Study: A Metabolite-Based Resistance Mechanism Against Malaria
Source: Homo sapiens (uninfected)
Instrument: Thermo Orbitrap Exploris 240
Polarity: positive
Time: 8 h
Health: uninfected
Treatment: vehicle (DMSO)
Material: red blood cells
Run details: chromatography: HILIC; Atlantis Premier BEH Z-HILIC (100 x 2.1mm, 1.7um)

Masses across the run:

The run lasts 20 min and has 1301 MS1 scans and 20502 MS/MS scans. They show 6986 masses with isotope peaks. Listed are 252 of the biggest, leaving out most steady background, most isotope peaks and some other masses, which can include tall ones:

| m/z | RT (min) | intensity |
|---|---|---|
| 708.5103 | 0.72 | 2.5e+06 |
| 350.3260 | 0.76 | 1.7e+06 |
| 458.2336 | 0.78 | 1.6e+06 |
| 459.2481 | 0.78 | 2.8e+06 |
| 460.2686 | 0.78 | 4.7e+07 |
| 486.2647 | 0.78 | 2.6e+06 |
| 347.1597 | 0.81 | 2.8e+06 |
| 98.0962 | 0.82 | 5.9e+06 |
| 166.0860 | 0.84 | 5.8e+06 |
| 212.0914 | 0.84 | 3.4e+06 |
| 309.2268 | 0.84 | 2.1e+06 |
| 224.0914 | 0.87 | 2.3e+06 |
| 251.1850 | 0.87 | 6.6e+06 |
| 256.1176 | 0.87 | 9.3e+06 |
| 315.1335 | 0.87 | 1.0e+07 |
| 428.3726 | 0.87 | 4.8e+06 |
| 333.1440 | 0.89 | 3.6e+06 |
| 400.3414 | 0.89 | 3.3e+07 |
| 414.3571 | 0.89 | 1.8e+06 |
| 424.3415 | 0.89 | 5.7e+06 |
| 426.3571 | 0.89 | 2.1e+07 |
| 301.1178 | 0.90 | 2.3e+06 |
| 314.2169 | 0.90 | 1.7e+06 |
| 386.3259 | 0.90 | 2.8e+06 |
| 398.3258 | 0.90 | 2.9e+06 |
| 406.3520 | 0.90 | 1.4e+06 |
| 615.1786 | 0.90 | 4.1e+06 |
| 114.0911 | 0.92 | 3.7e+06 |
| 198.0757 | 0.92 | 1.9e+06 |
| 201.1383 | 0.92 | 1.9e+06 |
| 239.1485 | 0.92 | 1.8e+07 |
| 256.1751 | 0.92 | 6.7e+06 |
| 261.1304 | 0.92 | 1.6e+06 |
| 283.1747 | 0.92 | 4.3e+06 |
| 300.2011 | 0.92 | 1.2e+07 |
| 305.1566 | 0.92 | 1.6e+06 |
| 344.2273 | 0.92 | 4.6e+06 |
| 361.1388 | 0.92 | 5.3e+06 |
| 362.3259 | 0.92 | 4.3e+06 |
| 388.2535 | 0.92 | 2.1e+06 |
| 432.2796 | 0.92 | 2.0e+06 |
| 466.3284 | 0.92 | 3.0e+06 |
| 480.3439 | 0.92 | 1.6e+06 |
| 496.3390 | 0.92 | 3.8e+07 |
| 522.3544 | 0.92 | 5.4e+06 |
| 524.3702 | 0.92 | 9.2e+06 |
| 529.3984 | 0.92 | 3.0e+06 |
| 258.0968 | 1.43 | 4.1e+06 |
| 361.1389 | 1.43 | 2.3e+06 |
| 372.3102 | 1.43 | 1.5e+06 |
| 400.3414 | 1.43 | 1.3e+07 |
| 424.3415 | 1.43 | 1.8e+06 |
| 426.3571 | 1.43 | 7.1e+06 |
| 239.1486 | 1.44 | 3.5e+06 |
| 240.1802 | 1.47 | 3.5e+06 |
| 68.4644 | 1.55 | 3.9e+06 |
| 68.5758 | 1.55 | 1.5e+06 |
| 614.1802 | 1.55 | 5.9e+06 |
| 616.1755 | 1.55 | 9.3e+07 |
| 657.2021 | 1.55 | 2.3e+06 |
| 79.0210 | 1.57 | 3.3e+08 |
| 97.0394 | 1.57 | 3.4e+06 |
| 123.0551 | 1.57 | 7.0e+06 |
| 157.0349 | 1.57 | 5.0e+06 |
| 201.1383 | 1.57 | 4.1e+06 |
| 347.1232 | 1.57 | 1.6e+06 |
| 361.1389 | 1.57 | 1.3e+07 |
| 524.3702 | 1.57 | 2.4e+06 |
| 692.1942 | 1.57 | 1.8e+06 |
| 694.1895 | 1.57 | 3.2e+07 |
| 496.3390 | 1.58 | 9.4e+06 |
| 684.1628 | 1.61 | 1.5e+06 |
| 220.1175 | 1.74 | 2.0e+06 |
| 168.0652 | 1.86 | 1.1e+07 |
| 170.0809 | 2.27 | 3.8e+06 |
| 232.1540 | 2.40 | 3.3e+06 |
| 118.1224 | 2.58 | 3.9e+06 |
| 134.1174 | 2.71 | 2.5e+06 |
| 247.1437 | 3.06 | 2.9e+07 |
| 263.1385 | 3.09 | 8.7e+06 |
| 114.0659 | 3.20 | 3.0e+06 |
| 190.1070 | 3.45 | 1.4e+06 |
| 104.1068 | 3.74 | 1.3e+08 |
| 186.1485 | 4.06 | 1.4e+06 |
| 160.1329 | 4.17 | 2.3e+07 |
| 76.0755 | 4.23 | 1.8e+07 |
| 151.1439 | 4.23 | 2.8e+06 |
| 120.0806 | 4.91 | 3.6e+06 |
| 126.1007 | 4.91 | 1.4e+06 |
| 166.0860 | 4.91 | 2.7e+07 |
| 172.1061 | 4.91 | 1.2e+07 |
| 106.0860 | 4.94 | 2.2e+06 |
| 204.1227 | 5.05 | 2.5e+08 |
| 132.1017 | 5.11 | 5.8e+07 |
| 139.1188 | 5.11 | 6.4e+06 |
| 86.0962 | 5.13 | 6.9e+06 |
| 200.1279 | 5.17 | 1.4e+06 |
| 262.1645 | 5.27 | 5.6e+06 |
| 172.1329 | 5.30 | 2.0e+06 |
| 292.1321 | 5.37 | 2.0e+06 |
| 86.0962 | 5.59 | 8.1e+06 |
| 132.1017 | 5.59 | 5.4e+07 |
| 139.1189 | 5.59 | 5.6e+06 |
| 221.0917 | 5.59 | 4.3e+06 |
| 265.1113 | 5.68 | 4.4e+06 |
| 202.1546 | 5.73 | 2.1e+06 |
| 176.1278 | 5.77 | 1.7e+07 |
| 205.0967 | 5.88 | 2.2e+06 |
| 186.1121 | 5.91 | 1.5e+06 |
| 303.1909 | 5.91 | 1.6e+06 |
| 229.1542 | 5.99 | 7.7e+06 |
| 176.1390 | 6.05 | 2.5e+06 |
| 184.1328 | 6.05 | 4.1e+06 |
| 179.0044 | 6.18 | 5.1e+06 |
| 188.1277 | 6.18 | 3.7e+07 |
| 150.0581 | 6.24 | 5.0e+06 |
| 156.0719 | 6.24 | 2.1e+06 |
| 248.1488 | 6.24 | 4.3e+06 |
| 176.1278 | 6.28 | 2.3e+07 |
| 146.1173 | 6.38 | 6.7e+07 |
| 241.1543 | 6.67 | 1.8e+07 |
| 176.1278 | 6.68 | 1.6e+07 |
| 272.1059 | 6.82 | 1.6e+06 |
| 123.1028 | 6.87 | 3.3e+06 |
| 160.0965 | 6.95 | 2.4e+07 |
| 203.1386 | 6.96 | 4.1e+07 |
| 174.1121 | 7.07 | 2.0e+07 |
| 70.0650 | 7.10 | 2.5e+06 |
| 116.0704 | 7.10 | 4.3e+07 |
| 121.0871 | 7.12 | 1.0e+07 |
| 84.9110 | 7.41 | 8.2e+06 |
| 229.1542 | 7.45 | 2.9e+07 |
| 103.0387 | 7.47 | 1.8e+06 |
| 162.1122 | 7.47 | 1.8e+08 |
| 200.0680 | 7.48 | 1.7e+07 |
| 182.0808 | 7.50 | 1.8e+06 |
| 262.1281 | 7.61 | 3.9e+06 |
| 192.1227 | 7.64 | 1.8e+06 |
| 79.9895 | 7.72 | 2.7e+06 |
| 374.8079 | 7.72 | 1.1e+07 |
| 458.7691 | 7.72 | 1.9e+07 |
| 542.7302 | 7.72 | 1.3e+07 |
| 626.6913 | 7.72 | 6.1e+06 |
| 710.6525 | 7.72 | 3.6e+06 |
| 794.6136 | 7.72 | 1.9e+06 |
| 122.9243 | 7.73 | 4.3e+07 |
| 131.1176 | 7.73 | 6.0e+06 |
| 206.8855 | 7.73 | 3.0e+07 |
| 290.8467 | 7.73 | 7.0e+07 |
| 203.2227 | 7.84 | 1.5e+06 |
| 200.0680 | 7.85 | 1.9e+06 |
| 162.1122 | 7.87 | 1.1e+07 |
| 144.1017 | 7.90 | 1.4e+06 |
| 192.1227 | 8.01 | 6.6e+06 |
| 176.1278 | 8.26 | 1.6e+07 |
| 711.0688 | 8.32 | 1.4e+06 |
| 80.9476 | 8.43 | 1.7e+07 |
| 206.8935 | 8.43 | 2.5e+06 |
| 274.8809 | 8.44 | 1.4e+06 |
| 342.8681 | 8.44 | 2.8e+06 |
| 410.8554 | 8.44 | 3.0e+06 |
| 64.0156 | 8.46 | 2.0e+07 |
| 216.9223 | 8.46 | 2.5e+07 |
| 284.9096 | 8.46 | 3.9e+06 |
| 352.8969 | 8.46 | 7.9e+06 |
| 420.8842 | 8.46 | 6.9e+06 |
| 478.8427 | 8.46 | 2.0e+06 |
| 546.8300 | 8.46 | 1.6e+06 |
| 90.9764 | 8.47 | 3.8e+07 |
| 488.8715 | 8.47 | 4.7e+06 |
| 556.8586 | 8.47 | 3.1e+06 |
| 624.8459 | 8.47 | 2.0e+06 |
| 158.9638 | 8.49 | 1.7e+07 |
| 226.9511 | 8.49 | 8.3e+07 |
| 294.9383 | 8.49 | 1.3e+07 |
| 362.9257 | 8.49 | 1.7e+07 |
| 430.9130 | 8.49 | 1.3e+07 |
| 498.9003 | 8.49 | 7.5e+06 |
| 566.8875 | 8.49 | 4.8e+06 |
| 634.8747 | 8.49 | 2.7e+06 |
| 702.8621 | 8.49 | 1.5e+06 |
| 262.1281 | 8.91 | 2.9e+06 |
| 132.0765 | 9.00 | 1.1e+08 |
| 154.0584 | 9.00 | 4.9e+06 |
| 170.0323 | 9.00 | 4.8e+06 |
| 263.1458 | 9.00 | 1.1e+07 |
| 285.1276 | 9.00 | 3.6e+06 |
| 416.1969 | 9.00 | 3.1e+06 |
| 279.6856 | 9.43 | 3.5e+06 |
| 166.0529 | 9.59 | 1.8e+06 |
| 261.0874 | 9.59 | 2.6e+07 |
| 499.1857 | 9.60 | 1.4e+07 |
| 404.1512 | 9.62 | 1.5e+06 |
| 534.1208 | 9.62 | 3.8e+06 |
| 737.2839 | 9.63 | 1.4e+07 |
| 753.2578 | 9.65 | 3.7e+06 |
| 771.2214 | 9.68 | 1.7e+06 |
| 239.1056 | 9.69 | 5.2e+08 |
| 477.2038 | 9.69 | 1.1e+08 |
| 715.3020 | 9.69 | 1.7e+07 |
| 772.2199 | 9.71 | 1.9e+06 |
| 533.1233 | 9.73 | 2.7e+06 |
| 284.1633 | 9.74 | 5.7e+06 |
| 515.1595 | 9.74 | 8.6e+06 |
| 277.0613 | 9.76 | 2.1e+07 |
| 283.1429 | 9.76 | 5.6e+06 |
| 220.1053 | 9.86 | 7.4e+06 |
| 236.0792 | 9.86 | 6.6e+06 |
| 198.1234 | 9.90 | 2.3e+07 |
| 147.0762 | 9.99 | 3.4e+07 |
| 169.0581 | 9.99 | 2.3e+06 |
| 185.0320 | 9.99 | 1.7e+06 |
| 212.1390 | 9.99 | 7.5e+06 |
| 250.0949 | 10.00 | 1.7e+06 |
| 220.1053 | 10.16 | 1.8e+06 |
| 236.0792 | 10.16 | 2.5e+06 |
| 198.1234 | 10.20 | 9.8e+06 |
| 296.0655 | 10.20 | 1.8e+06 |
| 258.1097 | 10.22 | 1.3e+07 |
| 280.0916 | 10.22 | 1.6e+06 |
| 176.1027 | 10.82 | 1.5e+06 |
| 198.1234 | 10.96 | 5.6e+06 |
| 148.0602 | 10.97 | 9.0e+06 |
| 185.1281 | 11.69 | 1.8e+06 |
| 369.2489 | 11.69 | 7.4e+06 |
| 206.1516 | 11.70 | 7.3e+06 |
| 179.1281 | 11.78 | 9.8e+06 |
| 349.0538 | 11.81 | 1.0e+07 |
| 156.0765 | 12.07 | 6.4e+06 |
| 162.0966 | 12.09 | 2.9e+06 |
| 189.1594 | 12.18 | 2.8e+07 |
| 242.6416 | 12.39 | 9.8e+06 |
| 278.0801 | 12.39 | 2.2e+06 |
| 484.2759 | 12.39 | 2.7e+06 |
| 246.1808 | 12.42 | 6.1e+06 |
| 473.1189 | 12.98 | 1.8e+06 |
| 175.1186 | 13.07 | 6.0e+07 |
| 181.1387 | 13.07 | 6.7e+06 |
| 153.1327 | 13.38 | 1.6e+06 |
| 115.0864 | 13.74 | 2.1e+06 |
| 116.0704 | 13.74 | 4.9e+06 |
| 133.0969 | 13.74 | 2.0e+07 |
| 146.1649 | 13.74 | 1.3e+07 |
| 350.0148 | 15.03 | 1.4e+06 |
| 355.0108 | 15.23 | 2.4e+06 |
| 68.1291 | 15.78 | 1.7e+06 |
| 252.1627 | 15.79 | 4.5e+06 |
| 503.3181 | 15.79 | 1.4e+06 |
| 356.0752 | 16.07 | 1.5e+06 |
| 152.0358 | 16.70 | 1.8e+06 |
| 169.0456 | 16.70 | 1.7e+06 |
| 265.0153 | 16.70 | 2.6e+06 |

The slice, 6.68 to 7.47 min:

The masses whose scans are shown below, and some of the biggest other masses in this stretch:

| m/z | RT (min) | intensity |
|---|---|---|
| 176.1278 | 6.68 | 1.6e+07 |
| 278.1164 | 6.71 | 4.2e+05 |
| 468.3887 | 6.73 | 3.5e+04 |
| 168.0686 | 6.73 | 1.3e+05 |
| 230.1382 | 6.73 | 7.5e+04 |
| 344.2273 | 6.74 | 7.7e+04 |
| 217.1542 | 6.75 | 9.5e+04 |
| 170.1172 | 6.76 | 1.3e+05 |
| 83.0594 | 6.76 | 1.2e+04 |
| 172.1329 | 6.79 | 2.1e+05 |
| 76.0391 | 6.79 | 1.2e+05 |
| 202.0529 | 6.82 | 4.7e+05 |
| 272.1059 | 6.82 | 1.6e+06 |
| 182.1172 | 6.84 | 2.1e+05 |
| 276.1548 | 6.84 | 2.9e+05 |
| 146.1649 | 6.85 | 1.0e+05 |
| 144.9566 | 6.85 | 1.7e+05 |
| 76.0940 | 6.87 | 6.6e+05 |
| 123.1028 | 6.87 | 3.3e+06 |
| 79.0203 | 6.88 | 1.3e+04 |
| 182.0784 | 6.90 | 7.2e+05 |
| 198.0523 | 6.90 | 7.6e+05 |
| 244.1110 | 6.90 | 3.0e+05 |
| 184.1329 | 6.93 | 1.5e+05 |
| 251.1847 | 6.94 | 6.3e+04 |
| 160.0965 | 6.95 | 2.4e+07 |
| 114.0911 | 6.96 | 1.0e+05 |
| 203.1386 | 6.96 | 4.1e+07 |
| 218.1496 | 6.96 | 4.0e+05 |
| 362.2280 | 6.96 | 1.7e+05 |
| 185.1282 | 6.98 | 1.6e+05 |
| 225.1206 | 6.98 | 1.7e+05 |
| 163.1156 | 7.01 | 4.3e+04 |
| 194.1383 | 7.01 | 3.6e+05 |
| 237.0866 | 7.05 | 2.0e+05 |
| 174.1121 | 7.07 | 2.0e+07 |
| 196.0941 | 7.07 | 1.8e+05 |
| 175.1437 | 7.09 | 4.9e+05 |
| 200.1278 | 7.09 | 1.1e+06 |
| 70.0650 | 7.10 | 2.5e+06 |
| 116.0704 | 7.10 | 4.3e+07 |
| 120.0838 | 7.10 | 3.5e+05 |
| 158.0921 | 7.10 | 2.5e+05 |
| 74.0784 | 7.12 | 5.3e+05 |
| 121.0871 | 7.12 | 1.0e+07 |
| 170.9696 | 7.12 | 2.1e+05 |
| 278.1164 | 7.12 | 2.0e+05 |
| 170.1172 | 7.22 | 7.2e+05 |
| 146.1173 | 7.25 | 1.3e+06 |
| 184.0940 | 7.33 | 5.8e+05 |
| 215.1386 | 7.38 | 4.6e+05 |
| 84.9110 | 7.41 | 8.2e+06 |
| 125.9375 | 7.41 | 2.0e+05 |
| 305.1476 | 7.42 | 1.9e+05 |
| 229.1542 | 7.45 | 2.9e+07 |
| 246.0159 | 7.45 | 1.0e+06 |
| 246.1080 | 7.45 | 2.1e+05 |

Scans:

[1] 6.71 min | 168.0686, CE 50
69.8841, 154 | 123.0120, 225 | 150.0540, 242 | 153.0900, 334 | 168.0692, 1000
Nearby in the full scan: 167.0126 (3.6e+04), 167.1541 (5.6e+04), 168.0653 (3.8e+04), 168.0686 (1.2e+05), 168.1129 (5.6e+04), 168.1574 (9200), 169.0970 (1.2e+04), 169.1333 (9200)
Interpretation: Best ion formula, uncertain: C5H14NO3S+. A better scan would help confirm this. The spectrum may be mixed.

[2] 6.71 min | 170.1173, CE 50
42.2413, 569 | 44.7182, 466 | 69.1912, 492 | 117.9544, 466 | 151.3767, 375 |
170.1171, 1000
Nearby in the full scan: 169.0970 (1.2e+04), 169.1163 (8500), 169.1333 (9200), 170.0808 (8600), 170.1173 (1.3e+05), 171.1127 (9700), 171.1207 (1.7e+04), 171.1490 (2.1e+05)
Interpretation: Best ion formula, uncertain: C9H16NO2+. A better scan would help confirm this. Some main peaks are unassigned, so the spectrum may be mixed.

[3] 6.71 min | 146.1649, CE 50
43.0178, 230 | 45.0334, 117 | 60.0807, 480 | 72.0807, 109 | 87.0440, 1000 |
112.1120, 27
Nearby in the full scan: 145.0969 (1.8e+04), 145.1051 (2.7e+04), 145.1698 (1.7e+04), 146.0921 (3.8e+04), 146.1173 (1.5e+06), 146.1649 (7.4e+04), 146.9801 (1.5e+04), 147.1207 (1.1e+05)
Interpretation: The ion is C7H20N3+. The spectrum may be mixed.

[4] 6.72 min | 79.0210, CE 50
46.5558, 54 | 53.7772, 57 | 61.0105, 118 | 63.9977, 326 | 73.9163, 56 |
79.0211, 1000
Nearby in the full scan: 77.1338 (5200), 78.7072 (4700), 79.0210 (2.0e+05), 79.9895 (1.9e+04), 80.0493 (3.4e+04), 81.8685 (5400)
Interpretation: [M+H]+ of C2H6OS; a weak lead is Dimethyl sulfoxide, C[S+](C)[O-] or something close to it.
Candidates for C2H6OS [M+H]+, with the chance of each:
- 0.43 Dimethyl sulfoxide, C[S+](C)[O-]
- 0.11 2-Mercaptoethanol, OCCS
- 0.07 1-sulfanylethanol, CC(O)S
- 0.39 none of these
Fragment ions:
- 61.0105 C2H5S+
- 79.0211 precursor

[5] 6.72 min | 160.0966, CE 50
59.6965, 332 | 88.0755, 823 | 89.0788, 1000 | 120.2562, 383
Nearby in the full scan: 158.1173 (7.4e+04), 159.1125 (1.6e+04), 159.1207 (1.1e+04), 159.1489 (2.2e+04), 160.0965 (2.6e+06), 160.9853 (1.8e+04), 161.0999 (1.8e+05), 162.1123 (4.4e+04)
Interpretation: Ion C7H14NO3+, likely [M+H]+ of C7H13NO3; structure open. Some main peaks are unassigned, so the spectrum may be mixed.

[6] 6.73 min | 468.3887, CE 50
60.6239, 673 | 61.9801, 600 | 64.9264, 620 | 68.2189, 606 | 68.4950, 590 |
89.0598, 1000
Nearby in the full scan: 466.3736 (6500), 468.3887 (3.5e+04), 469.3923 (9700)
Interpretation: Best ion formula, uncertain: C24H54NO7+. Some main peaks are unassigned, so the spectrum may be mixed.

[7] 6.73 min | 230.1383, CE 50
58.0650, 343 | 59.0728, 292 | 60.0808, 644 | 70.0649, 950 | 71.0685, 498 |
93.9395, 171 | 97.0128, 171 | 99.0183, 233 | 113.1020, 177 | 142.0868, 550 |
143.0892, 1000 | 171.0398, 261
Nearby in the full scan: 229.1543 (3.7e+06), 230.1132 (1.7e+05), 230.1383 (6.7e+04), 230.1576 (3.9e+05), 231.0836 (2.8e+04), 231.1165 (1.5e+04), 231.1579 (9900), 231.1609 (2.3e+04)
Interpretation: Best ion formula, uncertain: C11H20NO4+. The spectrum may be mixed.
Fragment ions:
- 58.0650 C3H8N+
- 60.0808 C3H10N+
- 70.0649 C4H8N+
- 142.0868 C7H12NO2+

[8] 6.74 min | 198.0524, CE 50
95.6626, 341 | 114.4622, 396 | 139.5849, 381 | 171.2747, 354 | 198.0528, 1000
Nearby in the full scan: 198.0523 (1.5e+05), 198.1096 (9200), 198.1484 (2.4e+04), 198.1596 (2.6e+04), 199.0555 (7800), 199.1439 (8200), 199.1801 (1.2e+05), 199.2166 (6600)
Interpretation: Elutes with scan 5, and the two masses fit one molecule, C7H13NO3, as [M+H]+ there and [M+K]+ here. The ion is then C7H13KNO3+.

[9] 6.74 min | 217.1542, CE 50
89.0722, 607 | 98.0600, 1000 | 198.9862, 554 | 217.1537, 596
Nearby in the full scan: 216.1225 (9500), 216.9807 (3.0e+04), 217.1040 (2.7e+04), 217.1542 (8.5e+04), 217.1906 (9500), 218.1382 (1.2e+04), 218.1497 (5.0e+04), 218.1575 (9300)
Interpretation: Best ion formula, uncertain: C10H21N2O3+.

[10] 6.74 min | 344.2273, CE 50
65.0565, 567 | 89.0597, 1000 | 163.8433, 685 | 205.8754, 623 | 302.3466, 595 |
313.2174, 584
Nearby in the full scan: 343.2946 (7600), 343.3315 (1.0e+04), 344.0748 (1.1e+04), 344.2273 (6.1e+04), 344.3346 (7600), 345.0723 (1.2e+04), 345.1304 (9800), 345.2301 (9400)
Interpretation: Tentatively heptaethylene glycol, OCCOCCOCCOCCOCCOCCOCCO (C14H30O8, [M+NH4]+). Some main peaks are unassigned, so the spectrum may be mixed.

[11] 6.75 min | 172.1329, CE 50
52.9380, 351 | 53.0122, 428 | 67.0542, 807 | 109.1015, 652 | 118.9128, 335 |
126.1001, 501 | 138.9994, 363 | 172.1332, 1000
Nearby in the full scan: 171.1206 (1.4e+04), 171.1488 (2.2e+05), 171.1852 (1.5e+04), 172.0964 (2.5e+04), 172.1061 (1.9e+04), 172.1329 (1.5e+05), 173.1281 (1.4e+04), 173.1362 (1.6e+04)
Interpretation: The ion is C9H18NO2+. A better scan would help confirm this.

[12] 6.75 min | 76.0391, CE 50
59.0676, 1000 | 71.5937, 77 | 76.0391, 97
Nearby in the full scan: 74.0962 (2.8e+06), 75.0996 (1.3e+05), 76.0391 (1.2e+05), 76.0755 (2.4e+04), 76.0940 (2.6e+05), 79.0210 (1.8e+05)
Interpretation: Best ion formula, uncertain: C2H6NO2+. A better scan would help confirm this. The spectrum may be mixed.

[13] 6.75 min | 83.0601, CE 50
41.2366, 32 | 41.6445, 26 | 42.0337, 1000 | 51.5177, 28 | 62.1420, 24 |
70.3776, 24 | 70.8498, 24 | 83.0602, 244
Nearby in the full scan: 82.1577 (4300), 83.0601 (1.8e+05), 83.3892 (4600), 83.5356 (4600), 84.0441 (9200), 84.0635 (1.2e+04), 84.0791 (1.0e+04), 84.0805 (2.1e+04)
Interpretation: The ion is C4H7N2+. A better scan would help confirm this.
Fragment ions:
- 42.0337 C2H4N+
- 83.0602 precursor

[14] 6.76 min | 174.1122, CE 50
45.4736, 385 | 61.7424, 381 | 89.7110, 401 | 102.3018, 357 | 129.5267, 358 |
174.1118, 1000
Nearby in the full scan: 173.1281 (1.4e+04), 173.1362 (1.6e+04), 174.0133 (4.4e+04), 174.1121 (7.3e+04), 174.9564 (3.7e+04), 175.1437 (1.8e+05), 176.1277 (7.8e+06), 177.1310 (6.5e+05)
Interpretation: The ion is C8H16NO3+. A better scan would help confirm this. Some main peaks are unassigned, so the spectrum may be mixed.

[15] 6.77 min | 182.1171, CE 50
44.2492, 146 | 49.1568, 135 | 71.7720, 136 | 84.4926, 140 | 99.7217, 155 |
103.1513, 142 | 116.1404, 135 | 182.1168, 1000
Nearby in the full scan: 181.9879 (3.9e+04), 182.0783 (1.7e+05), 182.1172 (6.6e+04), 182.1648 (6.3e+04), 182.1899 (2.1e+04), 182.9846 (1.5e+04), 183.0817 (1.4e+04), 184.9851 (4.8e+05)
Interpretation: Best ion formula, uncertain: C10H16NO2+. A better scan would help confirm this. The spectrum may be mixed.

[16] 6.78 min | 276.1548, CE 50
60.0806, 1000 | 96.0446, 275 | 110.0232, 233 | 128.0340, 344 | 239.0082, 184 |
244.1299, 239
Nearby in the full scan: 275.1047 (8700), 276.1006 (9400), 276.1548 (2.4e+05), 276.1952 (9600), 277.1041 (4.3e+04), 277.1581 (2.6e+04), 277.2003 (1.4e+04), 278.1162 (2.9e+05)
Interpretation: Best ion formula, uncertain: C11H22N3O5+. A better scan would help confirm this.
Fragment ions:
- 60.0806 C3H10N+
- 96.0446 C5H6NO+
- 110.0232 C5H4NO2+
- 128.0340 C5H6NO3+
- 244.1299 C10H18N3O4+

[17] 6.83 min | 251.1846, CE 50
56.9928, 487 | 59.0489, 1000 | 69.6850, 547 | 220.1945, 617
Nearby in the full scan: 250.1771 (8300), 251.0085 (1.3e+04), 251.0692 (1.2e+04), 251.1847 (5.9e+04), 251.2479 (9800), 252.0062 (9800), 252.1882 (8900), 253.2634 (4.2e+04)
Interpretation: Best ion formula, uncertain: C12H27O5+. A better scan would help confirm this. Some main peaks are unassigned, so the spectrum may be mixed.

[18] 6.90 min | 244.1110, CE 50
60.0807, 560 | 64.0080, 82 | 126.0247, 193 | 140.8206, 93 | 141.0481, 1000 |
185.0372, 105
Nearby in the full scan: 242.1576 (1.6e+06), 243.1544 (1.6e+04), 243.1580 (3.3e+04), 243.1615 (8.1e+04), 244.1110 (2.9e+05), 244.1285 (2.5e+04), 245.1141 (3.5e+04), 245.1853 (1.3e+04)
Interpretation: The ion is C10H18N3O2S+.
Candidates for C10H17N3O2S [M+H]+, with the chance of each:
- 0.46 S-methyl-ergothioneine, CSc1ncc(CC(C(=O)[O-])[N+](C)(C)C)[nH]1
- 0.54 none of these
Fragment ions:
- 60.0807 C3H10N+
- 126.0247 C5H6N2S+•
- 141.0481 C6H9N2S+
- 185.0372 C7H9N2O2S+

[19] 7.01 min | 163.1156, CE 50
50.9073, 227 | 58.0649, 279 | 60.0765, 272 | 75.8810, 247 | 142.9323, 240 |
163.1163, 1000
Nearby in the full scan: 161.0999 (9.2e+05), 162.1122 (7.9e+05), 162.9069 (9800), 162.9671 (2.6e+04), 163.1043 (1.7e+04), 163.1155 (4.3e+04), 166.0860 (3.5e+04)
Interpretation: Best ion formula, uncertain: C7H16NO3+. What was isolated is the M+1 isotope of that ion. The spectrum may be mixed.

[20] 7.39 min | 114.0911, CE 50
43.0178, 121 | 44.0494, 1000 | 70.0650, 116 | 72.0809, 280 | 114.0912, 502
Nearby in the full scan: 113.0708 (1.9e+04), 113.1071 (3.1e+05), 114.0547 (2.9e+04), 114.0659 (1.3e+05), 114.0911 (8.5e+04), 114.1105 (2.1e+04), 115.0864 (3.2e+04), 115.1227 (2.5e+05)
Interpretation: Best ion formula, uncertain: C6H12NO+. The spectrum may be mixed.
Fragment ions:
- 43.0178 C2H3O+
- 44.0494 C2H6N+
- 70.0650 C4H8N+
- 72.0809 C4H10N+
- 114.0912 precursor

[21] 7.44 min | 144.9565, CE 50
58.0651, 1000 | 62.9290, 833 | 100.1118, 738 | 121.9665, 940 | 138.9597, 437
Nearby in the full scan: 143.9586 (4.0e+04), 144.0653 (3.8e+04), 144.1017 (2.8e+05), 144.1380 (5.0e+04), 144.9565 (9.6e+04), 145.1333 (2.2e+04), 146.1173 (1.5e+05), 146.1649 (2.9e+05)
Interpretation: Reads as inorganic or metal-containing ion.

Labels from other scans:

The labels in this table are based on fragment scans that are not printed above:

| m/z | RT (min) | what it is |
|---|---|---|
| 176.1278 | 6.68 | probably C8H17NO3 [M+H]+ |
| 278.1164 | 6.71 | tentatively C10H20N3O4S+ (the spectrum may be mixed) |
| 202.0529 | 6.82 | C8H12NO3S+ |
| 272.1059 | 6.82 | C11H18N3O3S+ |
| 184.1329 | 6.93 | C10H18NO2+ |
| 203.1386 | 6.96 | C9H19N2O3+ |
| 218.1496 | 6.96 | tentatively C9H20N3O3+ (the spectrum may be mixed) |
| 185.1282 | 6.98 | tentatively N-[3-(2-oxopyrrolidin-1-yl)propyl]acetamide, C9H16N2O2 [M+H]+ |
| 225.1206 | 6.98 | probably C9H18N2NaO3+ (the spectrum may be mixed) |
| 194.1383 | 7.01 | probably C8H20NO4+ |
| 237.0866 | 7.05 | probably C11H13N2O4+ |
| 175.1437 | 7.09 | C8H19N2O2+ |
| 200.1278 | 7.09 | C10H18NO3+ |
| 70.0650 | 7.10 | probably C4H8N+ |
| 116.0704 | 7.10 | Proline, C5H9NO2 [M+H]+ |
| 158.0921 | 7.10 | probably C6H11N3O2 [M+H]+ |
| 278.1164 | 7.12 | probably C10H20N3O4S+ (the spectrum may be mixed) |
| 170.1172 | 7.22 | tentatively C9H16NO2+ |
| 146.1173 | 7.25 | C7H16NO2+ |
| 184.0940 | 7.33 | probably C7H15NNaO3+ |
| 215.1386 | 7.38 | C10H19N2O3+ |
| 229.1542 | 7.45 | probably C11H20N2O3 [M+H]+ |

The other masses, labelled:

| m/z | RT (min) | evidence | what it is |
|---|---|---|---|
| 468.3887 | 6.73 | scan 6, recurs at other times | tentatively C24H54NO7+ (the spectrum may be mixed) (perhaps background, or a peak's tail) |
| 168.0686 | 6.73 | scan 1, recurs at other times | tentatively C5H14NO3S+ (the spectrum may be mixed) (perhaps background, or a peak's tail) |
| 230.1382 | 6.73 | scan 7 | tentatively C11H20NO4+ (the spectrum may be mixed) |
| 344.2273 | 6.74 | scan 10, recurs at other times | tentatively heptaethylene glycol, C14H30O8 [M+NH4]+ (the spectrum may be mixed), usually a lab contaminant (perhaps background, or a peak's tail) |
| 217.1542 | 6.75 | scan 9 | tentatively C10H21N2O3+ |
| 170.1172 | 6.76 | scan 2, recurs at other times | tentatively C9H16NO2+ (the spectrum may be mixed) (perhaps background, or a peak's tail) |
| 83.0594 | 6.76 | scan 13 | probably C4H7N2+ |
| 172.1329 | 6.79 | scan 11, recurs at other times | probably C9H18NO2+ (perhaps background, or a peak's tail) |
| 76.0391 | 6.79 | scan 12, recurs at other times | tentatively C2H6NO2+ (the spectrum may be mixed) (perhaps background, or a peak's tail) |
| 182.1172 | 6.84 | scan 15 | tentatively C10H16NO2+ (the spectrum may be mixed) |
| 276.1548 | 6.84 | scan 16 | tentatively C11H22N3O5+ |
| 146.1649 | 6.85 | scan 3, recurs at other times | probably C7H20N3+ (the spectrum may be mixed) (perhaps background, or a peak's tail) |
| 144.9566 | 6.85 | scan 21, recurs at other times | probably an inorganic or metal-containing ion (perhaps background, or a peak's tail) |
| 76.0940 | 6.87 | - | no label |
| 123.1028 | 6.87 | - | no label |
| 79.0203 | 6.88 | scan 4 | tentatively Dimethyl sulfoxide or an isomer, C2H6OS [M+H]+, usually a lab contaminant |
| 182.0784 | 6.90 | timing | probably [M+Na]+ of the molecule that gives 160.0965 (C7H13NO3) |
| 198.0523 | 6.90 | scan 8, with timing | probably [M+K]+ of the molecule that gives 160.0965 (C7H13NO3) |
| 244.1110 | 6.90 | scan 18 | C10H18N3O2S+ |
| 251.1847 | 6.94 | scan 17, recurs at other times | tentatively C12H27O5+ (the spectrum may be mixed) (perhaps background, or a peak's tail) |
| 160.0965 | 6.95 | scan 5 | probably C7H13NO3 [M+H]+ (the spectrum may be mixed) |
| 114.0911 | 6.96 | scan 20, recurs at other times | tentatively C6H12NO+ (the spectrum may be mixed) (perhaps background, or a peak's tail) |
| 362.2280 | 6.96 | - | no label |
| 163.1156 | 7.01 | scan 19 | perhaps an isotope peak of C7H16NO3+ |
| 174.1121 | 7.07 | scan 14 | probably C8H16NO3+ (the spectrum may be mixed) |
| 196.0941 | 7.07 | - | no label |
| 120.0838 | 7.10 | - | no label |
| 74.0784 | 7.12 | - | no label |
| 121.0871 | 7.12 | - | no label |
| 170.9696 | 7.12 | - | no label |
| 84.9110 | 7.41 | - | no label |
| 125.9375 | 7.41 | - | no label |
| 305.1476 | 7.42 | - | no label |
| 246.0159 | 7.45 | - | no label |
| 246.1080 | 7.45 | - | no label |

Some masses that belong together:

- At 6.95 min, 3 masses probably come from one molecule, C7H13NO3: 160.0965 [M+H]+, 182.0784 [M+Na]+ and 198.0523 [M+K]+.